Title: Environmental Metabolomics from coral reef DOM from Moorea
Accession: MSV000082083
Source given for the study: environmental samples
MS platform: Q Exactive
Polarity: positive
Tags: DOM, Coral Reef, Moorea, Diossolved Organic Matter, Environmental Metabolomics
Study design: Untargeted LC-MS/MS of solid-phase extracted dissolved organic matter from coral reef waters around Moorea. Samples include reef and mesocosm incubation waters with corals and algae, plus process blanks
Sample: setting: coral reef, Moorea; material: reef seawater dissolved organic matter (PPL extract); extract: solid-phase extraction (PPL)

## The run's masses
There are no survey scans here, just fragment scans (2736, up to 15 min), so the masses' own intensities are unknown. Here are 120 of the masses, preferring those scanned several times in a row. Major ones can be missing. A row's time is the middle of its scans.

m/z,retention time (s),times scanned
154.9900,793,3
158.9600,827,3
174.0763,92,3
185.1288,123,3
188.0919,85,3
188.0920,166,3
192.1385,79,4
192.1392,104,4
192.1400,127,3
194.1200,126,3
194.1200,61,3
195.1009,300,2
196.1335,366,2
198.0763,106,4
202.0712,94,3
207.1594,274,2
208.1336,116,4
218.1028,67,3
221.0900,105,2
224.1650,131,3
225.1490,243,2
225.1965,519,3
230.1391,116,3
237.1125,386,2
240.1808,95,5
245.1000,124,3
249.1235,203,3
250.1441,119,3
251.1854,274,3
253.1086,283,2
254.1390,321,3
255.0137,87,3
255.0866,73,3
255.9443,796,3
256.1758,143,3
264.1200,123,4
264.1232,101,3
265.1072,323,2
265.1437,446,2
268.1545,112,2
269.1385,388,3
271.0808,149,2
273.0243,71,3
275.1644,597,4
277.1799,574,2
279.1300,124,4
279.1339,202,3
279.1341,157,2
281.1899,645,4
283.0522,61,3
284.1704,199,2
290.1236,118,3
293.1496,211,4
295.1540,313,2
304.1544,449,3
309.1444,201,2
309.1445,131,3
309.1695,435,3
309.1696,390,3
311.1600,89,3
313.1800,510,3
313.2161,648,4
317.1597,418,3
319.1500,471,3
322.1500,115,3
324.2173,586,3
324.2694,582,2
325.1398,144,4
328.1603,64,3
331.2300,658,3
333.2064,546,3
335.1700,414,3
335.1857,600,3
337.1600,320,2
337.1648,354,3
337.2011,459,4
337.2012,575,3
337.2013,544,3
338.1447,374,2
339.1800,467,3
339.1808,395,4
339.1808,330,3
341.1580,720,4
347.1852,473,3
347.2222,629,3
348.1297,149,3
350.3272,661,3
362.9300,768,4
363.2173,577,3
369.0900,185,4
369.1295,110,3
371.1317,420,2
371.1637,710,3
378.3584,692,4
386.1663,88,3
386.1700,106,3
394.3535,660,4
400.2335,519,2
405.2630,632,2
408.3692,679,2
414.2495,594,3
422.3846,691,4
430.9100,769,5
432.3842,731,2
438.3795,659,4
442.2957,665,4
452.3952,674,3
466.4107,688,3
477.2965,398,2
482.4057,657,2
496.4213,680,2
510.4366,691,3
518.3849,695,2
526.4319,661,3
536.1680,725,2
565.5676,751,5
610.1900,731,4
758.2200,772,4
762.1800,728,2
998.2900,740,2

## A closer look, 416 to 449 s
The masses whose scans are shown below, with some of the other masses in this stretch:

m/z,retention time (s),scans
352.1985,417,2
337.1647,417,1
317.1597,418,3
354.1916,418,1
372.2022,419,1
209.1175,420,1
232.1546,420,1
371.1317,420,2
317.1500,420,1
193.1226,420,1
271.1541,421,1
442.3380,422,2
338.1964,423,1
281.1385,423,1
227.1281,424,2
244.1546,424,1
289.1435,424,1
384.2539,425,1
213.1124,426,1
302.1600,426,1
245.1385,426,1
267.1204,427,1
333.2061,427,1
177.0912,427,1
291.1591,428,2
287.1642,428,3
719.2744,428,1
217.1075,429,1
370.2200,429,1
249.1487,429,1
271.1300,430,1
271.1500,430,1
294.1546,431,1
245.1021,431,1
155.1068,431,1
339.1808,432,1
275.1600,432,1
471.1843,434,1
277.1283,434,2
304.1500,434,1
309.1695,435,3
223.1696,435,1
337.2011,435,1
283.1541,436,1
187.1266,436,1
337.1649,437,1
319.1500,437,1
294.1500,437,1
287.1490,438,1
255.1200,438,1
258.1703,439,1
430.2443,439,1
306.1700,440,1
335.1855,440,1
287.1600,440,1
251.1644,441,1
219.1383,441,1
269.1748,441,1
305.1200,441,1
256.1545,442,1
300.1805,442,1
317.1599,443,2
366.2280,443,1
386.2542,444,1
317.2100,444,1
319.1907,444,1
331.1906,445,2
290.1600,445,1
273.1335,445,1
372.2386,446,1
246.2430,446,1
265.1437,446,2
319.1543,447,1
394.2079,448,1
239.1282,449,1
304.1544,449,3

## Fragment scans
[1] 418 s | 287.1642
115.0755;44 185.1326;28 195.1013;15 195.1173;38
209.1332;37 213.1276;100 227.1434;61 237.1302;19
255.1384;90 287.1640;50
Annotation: Composition C18H23O3+; not identified further.
Annotated peaks:
  287.1640 = C18H23O3+ precursor
  255.1384 = C17H19O2+ (loss of CH4O)
  227.1434 = C16H19O+ (loss of C2H4O2)
  213.1276 = C15H17O+ (loss of C3H6O2)
  209.1332 = C16H17+ (loss of C2H6O3)
  195.1173 = C15H15+ (loss of C3H8O3)
  195.1013 = C11H15O3+ (loss of C7H8)
  185.1326 = C14H17+
  115.0755 = C6H11O2+

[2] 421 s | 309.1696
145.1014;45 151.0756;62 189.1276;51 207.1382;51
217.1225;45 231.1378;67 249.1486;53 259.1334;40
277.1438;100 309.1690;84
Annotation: Composition C17H25O5+; not identified further.
Annotated peaks:
  309.1690 = C17H25O5+ precursor
  277.1438 = C16H21O4+ (loss of CH4O)
  259.1334 = C16H19O3+
  249.1486 = C15H21O3+ (loss of C2H4O2)
  231.1378 = C15H19O2+ (loss of C2H6O3)
  217.1225 = C14H17O2+ (loss of C3H8O3)
  207.1382 = C13H19O2+
  189.1276 = C13H17O+
  151.0756 = C9H11O2+

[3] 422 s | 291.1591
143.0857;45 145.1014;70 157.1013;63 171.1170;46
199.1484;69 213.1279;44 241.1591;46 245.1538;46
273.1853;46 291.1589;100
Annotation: Composition C17H23O4+; not identified further.
Annotated peaks:
  291.1589 = C17H23O4+ precursor
  245.1538 = C16H21O2+ (loss of CH2O2)
  213.1279 = C15H17O+ (loss of C2H6O3)
  199.1484 = C15H19+ (loss of C2H4O4)
  171.1170 = C13H15+
  157.1013 = C12H13+
  143.0857 = C11H11+

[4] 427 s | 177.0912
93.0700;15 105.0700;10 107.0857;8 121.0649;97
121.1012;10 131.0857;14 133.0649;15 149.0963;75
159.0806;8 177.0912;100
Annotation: Composition C11H13O2+; not identified further.
Annotated peaks:
  177.0912 = C11H13O2+ precursor
  159.0806 = C11H11O+ (loss of H2O)
  149.0963 = C10H13O+ (loss of CO)
  133.0649 = C9H9O+ (loss of C2H4O)
  121.1012 = C9H13+ (loss of C2O2)
  121.0649 = C8H9O+ (loss of C3H4O)
  107.0857 = C8H11+ (loss of C3H2O2)
  105.0700 = C8H9+ (loss of C3H4O2)
  93.0700 = C7H9+ (loss of C4H4O2)

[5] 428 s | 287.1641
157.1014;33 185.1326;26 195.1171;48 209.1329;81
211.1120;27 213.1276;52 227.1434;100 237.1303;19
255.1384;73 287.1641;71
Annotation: Composition C18H23O3+; not identified further.
Annotated peaks:
  287.1641 = C18H23O3+ precursor
  255.1384 = C17H19O2+ (loss of CH4O)
  227.1434 = C16H19O+ (loss of C2H4O2)
  213.1276 = C15H17O+ (loss of C3H6O2)
  211.1120 = C15H15O+ (loss of C3H8O2)
  209.1329 = C16H17+ (loss of C2H6O3)
  195.1171 = C15H15+ (loss of C3H8O3)
  185.1326 = C14H17+
  157.1014 = C12H13+

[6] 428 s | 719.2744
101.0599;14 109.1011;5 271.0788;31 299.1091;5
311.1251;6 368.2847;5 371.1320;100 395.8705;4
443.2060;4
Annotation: Likely formula C15H24O9 ([2M+Na]+, ion C30H48NaO18+). This ion alone may not settle the call.
Annotated peaks:
  443.2060 = C23H32NaO7+
  371.1320 = C15H24NaO9+
  311.1251 = C17H20NaO4+
  271.0788 = C10H16NaO7+
  109.1011 = C8H13+
  101.0599 = C5H9O2+

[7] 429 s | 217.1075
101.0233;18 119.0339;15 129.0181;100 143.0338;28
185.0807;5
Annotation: Likely formula C10H16O5 ([M+H]+, ion C10H17O5+).
Annotated peaks:
  185.0807 = C9H13O4+ (loss of CH4O)
  143.0338 = C6H7O4+ (loss of C4H10O)
  129.0181 = C5H5O4+ (loss of C5H12O)
  119.0339 = C4H7O4+ (loss of C6H10O)
  101.0233 = C4H5O3+

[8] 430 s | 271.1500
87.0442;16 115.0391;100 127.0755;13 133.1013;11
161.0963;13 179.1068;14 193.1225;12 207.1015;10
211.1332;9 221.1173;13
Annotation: Low-mass fragments fit 133.1013 C10H13+, 87.0442 C4H7O2+. Formula: undetermined. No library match.

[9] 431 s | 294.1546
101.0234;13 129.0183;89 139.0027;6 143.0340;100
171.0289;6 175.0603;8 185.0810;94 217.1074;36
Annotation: [M+NH4]+ of C12H20O7; best candidate, uncertain: CCCCOC(=O)CC(O)(CC(=O)OC)C(=O)OC.
Chance of each structure for C12H20O7 [M+NH4]+:
  CCCCOC(=O)CC(O)(CC(=O)OC)C(=O)OC: 0.64
  none of these: 0.36
Annotated peaks:
  217.1074 = C10H17O5+ (loss of C2H7NO2)
  185.0810 = C9H13O4+
  175.0603 = C7H11O5+
  143.0340 = C6H7O4+
  129.0183 = C5H5O4+
  101.0234 = C4H5O3+

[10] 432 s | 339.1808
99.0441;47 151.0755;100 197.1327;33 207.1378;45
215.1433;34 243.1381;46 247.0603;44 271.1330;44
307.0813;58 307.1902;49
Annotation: Likely formula C18H26O6 ([M+H]+, ion C18H27O6+).
Annotated peaks:
  271.1330 = C17H19O3+
  243.1381 = C16H19O2+
  215.1433 = C15H19O+
  207.1378 = C13H19O2+
  197.1327 = C15H17+
  151.0755 = C9H11O2+
  99.0441 = C5H7O2+

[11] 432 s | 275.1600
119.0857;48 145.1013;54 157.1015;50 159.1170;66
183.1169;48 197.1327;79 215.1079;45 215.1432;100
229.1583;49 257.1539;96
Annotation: Low-mass fragments fit 119.0857 C9H11+. Formula: undetermined. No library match.

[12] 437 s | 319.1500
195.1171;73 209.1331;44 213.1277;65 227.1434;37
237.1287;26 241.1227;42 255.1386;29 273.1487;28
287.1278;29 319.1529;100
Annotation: Reads as calcium adduct ion (CaC13H29NO3S+).

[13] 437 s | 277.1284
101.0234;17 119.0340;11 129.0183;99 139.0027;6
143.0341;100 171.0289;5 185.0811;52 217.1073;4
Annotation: Comes out with scan 9, and together they fit one molecule, C12H20O7, as [M+NH4]+ there and [M+H]+ here. That would make the ion C12H21O7+.
Chance of each structure for C12H20O7 [M+H]+:
  CCCCOC(=O)CC(O)(CC(=O)OC)C(=O)OC: 0.50
  none of these: 0.50
Annotated peaks:
  217.1073 = C10H17O5+ (loss of C2H4O2)
  185.0811 = C9H13O4+ (loss of C3H8O3)
  143.0341 = C6H7O4+
  129.0183 = C5H5O4+
  119.0340 = C4H7O4+
  101.0234 = C4H5O3+

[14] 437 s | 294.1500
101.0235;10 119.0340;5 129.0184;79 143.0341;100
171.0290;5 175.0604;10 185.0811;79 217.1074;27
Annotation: Low-mass fragments fit 119.0340 C4H7O4+, 101.0235 C4H5O3+. Formula: undetermined. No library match.

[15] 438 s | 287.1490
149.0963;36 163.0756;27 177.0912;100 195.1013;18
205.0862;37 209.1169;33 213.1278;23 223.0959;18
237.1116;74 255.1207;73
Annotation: Composition C14H23O6+; not identified further. This ion alone may not settle the call.
Annotated peaks:
  237.1116 = C13H17O4+
  223.0959 = C12H15O4+
  209.1169 = C12H17O3+ (loss of C2H6O3)
  205.0862 = C12H13O3+
  195.1013 = C11H15O3+ (loss of C3H8O3)
  177.0912 = C11H13O2+
  149.0963 = C10H13O+

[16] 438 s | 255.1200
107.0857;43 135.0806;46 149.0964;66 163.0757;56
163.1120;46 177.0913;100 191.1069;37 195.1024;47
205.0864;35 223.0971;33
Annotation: Best ion formula, uncertain: C11H20NaO5+.
Annotated peaks:
  195.1024 = C11H15O3+
  177.0913 = C11H13O2+
  163.1120 = C11H15O+
  163.0757 = C10H11O2+
  149.0964 = C10H13O+
  135.0806 = C9H11O+
  107.0857 = C8H11+

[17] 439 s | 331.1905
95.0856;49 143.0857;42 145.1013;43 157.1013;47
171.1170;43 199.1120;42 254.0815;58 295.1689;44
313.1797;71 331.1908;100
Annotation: Composition C20H27O4+; not identified further.
Annotated peaks:
  331.1908 = C20H27O4+ precursor
  313.1797 = C20H25O3+ (loss of H2O)
  295.1689 = C20H23O2+ (loss of 2 H2O)
  199.1120 = C14H15O+
  171.1170 = C13H15+
  157.1013 = C12H13+
  143.0857 = C11H11+
  95.0856 = C7H11+

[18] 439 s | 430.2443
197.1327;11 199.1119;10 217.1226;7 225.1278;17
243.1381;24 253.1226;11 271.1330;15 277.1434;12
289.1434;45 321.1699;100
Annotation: Likely formula C21H32O8 ([M+NH4]+, ion C21H36NO8+).
Annotated peaks:
  321.1699 = C18H25O5+
  225.1278 = C16H17O+
  217.1226 = C14H17O2+
  199.1119 = C14H15O+
  197.1327 = C15H17+

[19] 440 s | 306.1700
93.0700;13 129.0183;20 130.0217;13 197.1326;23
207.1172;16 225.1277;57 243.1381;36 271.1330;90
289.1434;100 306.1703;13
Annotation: Likely formula C17H20O4 ([M+NH4]+, ion C17H24NO4+).
Annotated peaks:
  306.1703 = C17H24NO4+ precursor
  289.1434 = C17H21O4+ (loss of NH3)
  271.1330 = C17H19O3+ (loss of H2O + NH3)
  243.1381 = C16H19O2+ (loss of CH5NO2)
  225.1277 = C16H17O+
  207.1172 = C16H15+
  197.1326 = C15H17+
  129.0183 = C5H5O4+
  93.0700 = C7H9+

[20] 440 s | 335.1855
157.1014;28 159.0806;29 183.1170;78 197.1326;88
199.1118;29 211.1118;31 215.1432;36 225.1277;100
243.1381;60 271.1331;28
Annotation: Composition C19H27O5+; not identified further.
Annotated peaks:
  271.1331 = C17H19O3+
  243.1381 = C16H19O2+ (loss of C3H8O3)
  225.1277 = C16H17O+
  215.1432 = C15H19O+
  199.1118 = C14H15O+
  197.1326 = C15H17+
  183.1170 = C14H15+
  159.0806 = C11H11O+
  157.1014 = C12H13+

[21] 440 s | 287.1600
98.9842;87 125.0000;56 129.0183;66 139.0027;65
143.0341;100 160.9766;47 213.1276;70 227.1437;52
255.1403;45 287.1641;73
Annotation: Low-mass fragments fit 143.0341 C6H7O4+, 129.0183 C5H5O4+. Formula: undetermined. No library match.

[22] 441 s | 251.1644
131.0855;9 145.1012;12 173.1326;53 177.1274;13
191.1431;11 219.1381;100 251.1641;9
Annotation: Likely formula C15H22O3 ([M+H]+, ion C15H23O3+).
Chance of each structure for C15H22O3 [M+H]+:
  C=C1C2CCC(C)(C)C1CCC(=O)C2C(=O)OC: 0.06
  3-(2-adamantyl)-2-(methoxymethyl)prop-2-enoic acid, COCC(=CC1C2CC3CC(C2)CC1C3)C(=O)O: 0.04
  none of these: 0.90
Annotated peaks:
  251.1641 = C15H23O3+ precursor
  219.1381 = C14H19O2+ (loss of CH4O)
  191.1431 = C13H19O+ (loss of C2H4O2)
  177.1274 = C12H17O+ (loss of C3H6O2)
  173.1326 = C13H17+ (loss of C2H6O3)

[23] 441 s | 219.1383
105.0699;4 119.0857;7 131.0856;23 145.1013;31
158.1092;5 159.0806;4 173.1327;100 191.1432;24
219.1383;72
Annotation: Composition C14H19O2+; not identified further.
Annotated peaks:
  219.1383 = C14H19O2+ precursor
  191.1432 = C13H19O+ (loss of CO)
  173.1327 = C13H17+ (loss of CH2O2)
  159.0806 = C11H11O+ (loss of C3H8O)
  119.0857 = C9H11+
  105.0699 = C8H9+

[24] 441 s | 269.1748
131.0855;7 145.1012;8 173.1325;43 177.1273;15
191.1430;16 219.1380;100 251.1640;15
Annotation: Likely formula C15H24O4 ([M+H]+, ion C15H25O4+).
Annotated peaks:
  251.1640 = C15H23O3+ (loss of H2O)
  219.1380 = C14H19O2+
  191.1430 = C13H19O+ (loss of C2H6O3)
  177.1273 = C12H17O+ (loss of C3H8O3)
  173.1325 = C13H17+

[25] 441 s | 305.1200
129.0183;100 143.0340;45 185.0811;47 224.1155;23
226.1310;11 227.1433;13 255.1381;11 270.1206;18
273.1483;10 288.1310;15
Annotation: Formula: undetermined. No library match.

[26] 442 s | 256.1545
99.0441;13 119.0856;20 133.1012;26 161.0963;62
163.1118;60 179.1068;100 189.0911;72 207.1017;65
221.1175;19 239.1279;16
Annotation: Composition C13H22NO4+; not identified further.
Annotated peaks:
  239.1279 = C13H19O4+ (loss of NH3)
  221.1175 = C13H17O3+ (loss of H2O + NH3)
  207.1017 = C12H15O3+
  189.0911 = C12H13O2+
  179.1068 = C11H15O2+ (loss of C2H7NO2)
  163.1118 = C11H15O+ (loss of C2H7NO3)
  161.0963 = C11H13O+
  133.1012 = C10H13+
  119.0856 = C9H11+
  99.0441 = C5H7O2+

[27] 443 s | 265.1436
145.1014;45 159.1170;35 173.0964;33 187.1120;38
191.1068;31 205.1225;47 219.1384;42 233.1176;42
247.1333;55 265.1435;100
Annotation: Composition C15H21O4+; not identified further.
Annotated peaks:
  265.1435 = C15H21O4+ precursor
  247.1333 = C15H19O3+ (loss of H2O)
  233.1176 = C14H17O3+ (loss of CH4O)
  219.1384 = C14H19O2+ (loss of CH2O2)
  205.1225 = C13H17O2+ (loss of C2H4O2)
  191.1068 = C12H15O2+ (loss of C3H6O2)
  187.1120 = C13H15O+ (loss of C2H6O3)
  173.0964 = C12H13O+ (loss of C3H8O3)
  159.1170 = C12H15+

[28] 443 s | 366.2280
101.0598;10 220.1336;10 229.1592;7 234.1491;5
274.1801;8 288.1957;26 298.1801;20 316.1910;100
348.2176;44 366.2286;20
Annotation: Composition C20H32NO5+; not identified further.
Annotated peaks:
  366.2286 = C20H32NO5+ precursor
  348.2176 = C20H30NO4+ (loss of H2O)
  316.1910 = C19H26NO3+
  298.1801 = C19H24NO2+
  288.1957 = C18H26NO2+ (loss of C2H6O3)
  274.1801 = C17H24NO2+ (loss of C3H8O3)
  234.1491 = C14H20NO2+
  229.1592 = C16H21O+
  220.1336 = C13H18NO2+
  101.0598 = C5H9O2+

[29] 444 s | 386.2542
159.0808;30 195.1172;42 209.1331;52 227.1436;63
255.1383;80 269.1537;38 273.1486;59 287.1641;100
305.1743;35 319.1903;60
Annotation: Likely formula C20H32O6 ([M+NH4]+, ion C20H36NO6+).
Annotated peaks:
  319.1903 = C19H27O4+
  305.1743 = C18H25O4+
  287.1641 = C18H23O3+
  273.1486 = C17H21O3+
  269.1537 = C18H21O2+
  255.1383 = C17H19O2+
  209.1331 = C16H17+
  195.1172 = C15H15+
  159.0808 = C11H11O+

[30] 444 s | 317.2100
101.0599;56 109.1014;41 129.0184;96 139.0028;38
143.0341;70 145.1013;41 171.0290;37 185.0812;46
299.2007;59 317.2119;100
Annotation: Best ion formula, uncertain: C20H29O3+.
Annotated peaks:
  317.2119 = C20H29O3+ precursor
  299.2007 = C20H27O2+ (loss of H2O)
  109.1014 = C8H13+
  101.0599 = C5H9O2+

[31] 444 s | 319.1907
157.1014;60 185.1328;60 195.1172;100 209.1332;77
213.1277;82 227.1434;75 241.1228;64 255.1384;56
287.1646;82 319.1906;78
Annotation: Composition C19H27O4+; not identified further.
Annotated peaks:
  319.1906 = C19H27O4+ precursor
  287.1646 = C18H23O3+ (loss of CH4O)
  255.1384 = C17H19O2+
  241.1228 = C16H17O2+
  227.1434 = C16H19O+ (loss of C3H8O3)
  213.1277 = C15H17O+
  209.1332 = C16H17+
  185.1328 = C14H17+
  157.1014 = C12H13+

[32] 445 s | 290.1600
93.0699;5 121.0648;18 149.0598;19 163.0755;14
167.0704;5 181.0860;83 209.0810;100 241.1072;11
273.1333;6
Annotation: Likely formula C13H20O6 ([M+NH4]+, ion C13H24NO6+).
Chance of each structure for C13H20O6 [M+NH4]+:
  trimethyl hept-4-ene-1,1,7-tricarboxylate, COC(=O)CCC=CCCC(C(=O)OC)C(=O)OC: 0.11
  C=C(C(=O)OC)C(CCCCC(=O)OC)C(=O)OC (in silico): 0.03
  none of these: 0.86
Annotated peaks:
  273.1333 = C13H21O6+ (loss of NH3)
  241.1072 = C12H17O5+
  209.0810 = C11H13O4+
  181.0860 = C10H13O3+
  163.0755 = C10H11O2+
  149.0598 = C9H9O2+
  121.0648 = C8H9O+
  93.0699 = C7H9+

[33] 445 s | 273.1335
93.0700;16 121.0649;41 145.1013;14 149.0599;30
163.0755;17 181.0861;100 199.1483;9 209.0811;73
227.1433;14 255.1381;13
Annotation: Appears at about the same time as scan 32, and together they fit one molecule, C13H20O6, as [M+NH4]+ there and [M+H]+ here. So this ion is probably C13H21O6+.
Chance of each structure for C13H20O6 [M+H]+:
  trimethyl (E)-hept-3-ene-1,1,7-tricarboxylate, COC(=O)CCCC=CCC(C(=O)OC)C(=O)OC: 0.12
  C=C(C(=O)OC)C(CCCCC(=O)OC)C(=O)OC (in silico): 0.05
  none of these: 0.83
Annotated peaks:
  209.0811 = C11H13O4+
  181.0861 = C10H13O3+ (loss of C3H8O3)
  163.0755 = C10H11O2+
  149.0599 = C9H9O2+
  121.0649 = C8H9O+
  93.0700 = C7H9+

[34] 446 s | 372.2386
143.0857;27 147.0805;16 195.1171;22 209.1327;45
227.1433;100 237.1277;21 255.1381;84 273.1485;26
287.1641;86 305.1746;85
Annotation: Likely formula C19H30O6 ([M+NH4]+, ion C19H34NO6+).
Annotated peaks:
  305.1746 = C18H25O4+
  287.1641 = C18H23O3+
  273.1485 = C17H21O3+
  255.1381 = C17H19O2+
  227.1433 = C16H19O+
  209.1327 = C16H17+
  195.1171 = C15H15+
  147.0805 = C10H11O+
  143.0857 = C11H11+

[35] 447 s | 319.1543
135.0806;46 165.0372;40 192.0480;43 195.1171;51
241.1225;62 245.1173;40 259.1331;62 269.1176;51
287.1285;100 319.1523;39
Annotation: Composition C18H23O5+; not identified further.
Annotated peaks:
  319.1523 = C18H23O5+ precursor
  287.1285 = C17H19O4+ (loss of CH4O)
  269.1176 = C17H17O3+
  259.1331 = C16H19O3+ (loss of C2H4O2)
  245.1173 = C15H17O3+ (loss of C3H6O2)
  241.1225 = C16H17O2+ (loss of C2H6O3)
  195.1171 = C15H15+
  135.0806 = C9H11O+

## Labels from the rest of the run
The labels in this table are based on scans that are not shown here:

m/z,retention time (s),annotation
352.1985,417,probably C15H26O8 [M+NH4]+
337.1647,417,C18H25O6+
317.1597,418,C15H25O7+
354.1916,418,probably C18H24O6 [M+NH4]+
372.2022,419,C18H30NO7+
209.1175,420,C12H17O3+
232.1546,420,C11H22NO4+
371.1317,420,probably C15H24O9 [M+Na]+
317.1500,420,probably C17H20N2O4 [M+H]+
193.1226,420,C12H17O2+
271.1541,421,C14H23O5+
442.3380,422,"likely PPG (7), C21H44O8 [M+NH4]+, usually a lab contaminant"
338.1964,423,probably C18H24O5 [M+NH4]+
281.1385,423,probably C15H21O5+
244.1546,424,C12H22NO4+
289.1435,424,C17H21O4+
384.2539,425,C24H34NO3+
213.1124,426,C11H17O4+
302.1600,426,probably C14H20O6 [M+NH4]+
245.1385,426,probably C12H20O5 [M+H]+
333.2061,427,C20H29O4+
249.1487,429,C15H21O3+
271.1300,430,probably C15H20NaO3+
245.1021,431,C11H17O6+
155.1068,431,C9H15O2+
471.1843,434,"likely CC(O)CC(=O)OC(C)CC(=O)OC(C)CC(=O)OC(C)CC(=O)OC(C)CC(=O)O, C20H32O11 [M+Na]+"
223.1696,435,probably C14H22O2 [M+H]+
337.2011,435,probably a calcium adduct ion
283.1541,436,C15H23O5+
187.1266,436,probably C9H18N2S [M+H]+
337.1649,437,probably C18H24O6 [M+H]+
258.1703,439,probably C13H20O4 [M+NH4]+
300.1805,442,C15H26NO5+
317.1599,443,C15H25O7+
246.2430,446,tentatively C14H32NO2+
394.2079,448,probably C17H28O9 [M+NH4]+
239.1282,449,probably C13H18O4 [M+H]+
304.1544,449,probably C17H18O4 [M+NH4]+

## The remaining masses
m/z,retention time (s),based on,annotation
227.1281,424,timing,probably [M+H-H2O]+ of the molecule that gives 245.1385 (C12H20O5)
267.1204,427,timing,probably [M+Na]+ of the molecule that gives 245.1385 (C12H20O5)
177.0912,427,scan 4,C11H13O2+
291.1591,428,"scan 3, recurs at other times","C17H23O4+ (perhaps background, or a peak's tail)"
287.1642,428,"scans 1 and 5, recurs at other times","C18H23O3+ (perhaps background, or a peak's tail)"
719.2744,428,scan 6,probably C15H24O9 [2M+Na]+
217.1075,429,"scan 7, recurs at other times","probably C10H16O5 [M+H]+ (perhaps background, or a peak's tail)"
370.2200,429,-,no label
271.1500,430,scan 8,no label
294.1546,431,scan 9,"tentatively CCCCOC(=O)CC(O)(CC(=O)OC)C(=O)OC, C12H20O7 [M+NH4]+, usually a lab contaminant"
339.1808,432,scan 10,probably C18H26O6 [M+H]+
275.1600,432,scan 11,no label
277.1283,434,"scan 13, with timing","probably [M+H]+ of the molecule that gives 294.1546 (tentatively CCCCOC(=O)CC(O)(CC(=O)OC)C(=O)OC), usually a lab contaminant"
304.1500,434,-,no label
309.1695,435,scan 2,C17H25O5+
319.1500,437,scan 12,probably a calcium adduct ion
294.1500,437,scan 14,no label
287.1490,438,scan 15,probably C14H23O6+
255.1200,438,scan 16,tentatively C11H20NaO5+
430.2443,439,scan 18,probably C21H32O8 [M+NH4]+
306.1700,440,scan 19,probably C17H20O4 [M+NH4]+
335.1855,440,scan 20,C19H27O5+
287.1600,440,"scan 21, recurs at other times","no label (perhaps background, or a peak's tail)"
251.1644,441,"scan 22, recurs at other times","probably C15H22O3 [M+H]+ (perhaps background, or a peak's tail)"
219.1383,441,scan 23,C14H19O2+
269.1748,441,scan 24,probably C15H24O4 [M+H]+
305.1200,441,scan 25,no label
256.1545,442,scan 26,C13H22NO4+
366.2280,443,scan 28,C20H32NO5+
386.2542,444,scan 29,probably C20H32O6 [M+NH4]+
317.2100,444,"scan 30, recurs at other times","tentatively C20H29O3+ (perhaps background, or a peak's tail)"
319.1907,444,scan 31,C19H27O4+
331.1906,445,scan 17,C20H27O4+
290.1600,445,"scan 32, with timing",probably [M+NH4]+ of the molecule that gives 273.1335 (C13H20O6)
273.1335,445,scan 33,probably C13H20O6 [M+H]+
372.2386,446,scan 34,probably C19H30O6 [M+NH4]+
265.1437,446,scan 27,C15H21O4+
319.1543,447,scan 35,C18H23O5+

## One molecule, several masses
- At 426 s, 3 masses probably come from one molecule, C12H20O5: 245.1385 [M+H]+, 267.1204 [M+Na]+ and 227.1281 [M+H-H2O]+.
- At 431 s, 2 masses probably come from one molecule, tentatively CCCCOC(=O)CC(O)(CC(=O)OC)C(=O)OC (C12H20O7), usually a lab contaminant: 294.1546 [M+NH4]+ and 277.1283 [M+H]+.
- At 445 s, 2 masses probably come from one molecule, C13H20O6: 273.1335 [M+H]+ and 290.1600 [M+NH4]+.